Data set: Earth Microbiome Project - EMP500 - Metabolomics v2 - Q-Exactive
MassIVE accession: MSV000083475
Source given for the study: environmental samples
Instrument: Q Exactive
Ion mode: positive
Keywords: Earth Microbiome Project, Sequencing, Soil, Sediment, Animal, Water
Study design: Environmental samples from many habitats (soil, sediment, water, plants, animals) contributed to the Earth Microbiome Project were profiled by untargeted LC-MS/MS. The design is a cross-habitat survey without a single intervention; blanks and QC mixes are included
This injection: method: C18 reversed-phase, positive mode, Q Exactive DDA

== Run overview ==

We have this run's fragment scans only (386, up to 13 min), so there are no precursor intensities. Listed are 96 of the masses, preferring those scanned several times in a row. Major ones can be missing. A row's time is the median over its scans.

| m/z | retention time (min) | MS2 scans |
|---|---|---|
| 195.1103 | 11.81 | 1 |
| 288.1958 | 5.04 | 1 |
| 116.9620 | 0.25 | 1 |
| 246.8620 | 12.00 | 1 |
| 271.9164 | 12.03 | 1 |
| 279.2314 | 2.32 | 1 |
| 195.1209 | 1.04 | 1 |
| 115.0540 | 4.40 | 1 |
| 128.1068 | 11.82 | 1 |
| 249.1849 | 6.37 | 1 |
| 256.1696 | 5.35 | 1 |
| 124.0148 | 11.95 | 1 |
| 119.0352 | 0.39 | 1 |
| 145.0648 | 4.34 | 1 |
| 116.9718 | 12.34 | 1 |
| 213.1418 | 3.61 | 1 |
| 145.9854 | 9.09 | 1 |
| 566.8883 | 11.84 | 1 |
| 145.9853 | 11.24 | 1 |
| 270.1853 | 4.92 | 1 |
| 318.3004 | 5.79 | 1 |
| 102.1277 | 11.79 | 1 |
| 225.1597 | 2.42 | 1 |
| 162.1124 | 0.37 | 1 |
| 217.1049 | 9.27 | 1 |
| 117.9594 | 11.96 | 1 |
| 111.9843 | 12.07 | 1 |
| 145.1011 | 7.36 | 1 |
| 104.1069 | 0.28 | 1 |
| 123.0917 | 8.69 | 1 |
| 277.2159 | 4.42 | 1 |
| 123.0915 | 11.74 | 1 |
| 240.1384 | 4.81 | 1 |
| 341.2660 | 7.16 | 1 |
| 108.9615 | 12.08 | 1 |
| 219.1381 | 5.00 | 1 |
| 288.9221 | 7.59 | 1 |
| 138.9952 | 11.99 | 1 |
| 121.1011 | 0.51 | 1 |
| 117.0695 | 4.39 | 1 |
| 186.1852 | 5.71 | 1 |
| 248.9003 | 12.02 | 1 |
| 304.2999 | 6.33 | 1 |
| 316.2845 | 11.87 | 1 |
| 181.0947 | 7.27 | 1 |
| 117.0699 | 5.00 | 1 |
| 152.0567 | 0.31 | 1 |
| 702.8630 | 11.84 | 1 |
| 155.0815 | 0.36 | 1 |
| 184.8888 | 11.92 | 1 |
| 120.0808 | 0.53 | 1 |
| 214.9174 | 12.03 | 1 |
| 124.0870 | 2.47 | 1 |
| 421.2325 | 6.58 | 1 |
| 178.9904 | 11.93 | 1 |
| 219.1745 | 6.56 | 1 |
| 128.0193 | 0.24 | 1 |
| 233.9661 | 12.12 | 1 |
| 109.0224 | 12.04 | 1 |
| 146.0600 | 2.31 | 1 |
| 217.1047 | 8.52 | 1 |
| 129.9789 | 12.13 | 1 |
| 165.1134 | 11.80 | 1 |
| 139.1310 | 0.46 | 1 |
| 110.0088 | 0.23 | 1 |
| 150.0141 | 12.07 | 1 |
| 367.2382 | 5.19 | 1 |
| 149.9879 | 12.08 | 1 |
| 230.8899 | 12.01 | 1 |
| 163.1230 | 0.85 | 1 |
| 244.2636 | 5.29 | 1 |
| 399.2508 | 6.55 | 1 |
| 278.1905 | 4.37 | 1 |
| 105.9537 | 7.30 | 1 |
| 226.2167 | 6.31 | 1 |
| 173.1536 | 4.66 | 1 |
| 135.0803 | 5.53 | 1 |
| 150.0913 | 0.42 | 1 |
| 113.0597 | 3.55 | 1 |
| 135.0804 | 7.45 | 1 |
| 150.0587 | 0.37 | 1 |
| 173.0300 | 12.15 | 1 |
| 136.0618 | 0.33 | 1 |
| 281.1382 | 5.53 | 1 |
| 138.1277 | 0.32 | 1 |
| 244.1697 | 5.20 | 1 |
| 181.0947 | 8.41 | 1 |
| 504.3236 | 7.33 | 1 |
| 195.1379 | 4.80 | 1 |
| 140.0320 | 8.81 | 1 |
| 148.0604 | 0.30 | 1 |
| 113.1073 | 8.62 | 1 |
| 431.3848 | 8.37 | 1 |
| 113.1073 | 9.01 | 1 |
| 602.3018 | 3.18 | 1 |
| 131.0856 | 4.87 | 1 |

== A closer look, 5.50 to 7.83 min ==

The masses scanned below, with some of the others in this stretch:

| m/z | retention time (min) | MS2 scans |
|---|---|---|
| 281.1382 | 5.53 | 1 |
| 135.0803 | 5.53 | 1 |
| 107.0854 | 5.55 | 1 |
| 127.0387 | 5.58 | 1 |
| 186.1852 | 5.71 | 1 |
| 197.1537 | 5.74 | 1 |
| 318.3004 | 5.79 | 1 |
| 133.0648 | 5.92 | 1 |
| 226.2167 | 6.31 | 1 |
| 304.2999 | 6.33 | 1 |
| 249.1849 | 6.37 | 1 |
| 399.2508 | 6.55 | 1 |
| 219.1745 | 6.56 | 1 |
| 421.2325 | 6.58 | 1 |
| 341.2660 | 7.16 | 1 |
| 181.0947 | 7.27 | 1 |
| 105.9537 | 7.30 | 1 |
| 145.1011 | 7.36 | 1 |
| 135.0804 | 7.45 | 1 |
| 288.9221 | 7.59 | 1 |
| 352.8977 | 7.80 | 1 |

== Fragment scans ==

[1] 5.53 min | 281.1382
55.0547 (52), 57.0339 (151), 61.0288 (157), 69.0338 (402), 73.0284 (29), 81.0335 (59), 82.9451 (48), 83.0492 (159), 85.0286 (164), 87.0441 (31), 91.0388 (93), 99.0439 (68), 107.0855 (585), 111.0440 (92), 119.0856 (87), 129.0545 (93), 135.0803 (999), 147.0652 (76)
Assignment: Composition C15H21O5+; not identified further. (p = 1.00).
Chance of each structure for C15H22O6 [M+H-H2O]+:
  0.27 Cc1ccc(C2OC(CO)C(O)C(C(O)CO)O2)cc1C
  0.09 Cc1ccc(C2OCC(O)C(C(O)C(O)CO)O2)cc1C
  0.07 Cc1ccc(C2OCC(O)C(C(O)C(O)CO)O2)c(C)c1
  0.57 something else

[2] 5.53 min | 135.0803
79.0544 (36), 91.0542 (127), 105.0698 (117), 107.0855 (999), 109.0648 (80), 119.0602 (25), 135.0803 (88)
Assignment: Composition C9H11O+; not identified further. (p = 1.00) Class: Benzene and substituted derivatives.

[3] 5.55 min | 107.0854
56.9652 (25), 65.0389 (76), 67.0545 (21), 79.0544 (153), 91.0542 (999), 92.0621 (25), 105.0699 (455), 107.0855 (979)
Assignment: Composition C8H11+; not identified further. (p = 1.00)

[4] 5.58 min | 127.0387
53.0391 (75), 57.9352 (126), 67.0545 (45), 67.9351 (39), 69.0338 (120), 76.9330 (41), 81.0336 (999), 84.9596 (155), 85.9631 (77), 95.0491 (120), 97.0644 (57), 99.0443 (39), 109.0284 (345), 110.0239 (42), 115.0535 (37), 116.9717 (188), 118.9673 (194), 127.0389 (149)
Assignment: Composition C6H7O3+; not identified further. (p = 1.00)

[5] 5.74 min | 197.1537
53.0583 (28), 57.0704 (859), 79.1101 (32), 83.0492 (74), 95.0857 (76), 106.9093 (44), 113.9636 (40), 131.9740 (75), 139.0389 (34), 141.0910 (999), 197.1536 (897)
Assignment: Ion C12H21O2+, likely [M+H]+ of C12H20O2; structure open. (p = 0.96).
Chance of each structure for C12H20O2 [M+H]+:
  0.44 2-tert-butyl-5,5-dimethylcyclohexane-1,3-dione, CC1(C)CC(=O)C(C(C)(C)C)C(=O)C1
  0.06 5,5-dimethyl-3-(2-methylpropoxy)cyclohex-2-en-1-one, CC(C)COC1=CC(=O)CC(C)(C)C1
  0.50 something else

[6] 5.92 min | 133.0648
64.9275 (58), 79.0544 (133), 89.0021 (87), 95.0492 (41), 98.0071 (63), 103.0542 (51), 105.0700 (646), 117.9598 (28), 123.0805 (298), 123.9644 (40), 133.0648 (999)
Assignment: Composition C9H9O+; not identified further. (p = 1.00) Class: Benzene and substituted derivatives.

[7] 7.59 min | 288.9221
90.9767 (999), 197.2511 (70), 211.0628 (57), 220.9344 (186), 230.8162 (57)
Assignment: Likely inorganic or metal-containing ion. (p = 0.65)

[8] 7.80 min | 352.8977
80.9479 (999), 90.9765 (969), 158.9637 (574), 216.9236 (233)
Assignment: Likely inorganic or metal-containing ion. (p = 0.80)

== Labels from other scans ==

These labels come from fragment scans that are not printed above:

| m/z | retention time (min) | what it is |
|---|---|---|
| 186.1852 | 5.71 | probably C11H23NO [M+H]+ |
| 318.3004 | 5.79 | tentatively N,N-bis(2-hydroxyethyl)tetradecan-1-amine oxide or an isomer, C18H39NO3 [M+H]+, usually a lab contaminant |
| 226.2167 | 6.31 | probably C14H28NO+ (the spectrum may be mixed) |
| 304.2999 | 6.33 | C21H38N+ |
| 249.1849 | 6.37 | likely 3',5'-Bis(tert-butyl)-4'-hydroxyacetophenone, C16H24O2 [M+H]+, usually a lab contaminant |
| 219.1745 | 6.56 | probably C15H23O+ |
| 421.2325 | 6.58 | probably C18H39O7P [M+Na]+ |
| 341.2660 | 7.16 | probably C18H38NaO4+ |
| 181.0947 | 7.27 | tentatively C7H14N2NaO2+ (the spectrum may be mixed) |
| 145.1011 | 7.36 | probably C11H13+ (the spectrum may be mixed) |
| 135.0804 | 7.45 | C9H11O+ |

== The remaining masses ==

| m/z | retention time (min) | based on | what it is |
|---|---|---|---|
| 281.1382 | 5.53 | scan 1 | C15H21O5+ |
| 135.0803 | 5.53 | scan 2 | C9H11O+ |
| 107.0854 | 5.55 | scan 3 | C8H11+ |
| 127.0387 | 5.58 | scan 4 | C6H7O3+ |
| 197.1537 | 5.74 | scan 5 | probably C12H20O2 [M+H]+ |
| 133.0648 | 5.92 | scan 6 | C9H9O+ |
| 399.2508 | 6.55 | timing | probably [M+H]+ of the molecule that gives 421.2325 (C18H39O7P) |
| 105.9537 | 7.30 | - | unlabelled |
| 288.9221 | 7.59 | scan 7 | probably an inorganic or metal-containing ion |
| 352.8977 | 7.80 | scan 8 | probably an inorganic or metal-containing ion |

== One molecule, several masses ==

- At 6.58 min, 2 masses probably come from one molecule, C18H39O7P: 421.2325 [M+Na]+ and 399.2508 [M+H]+.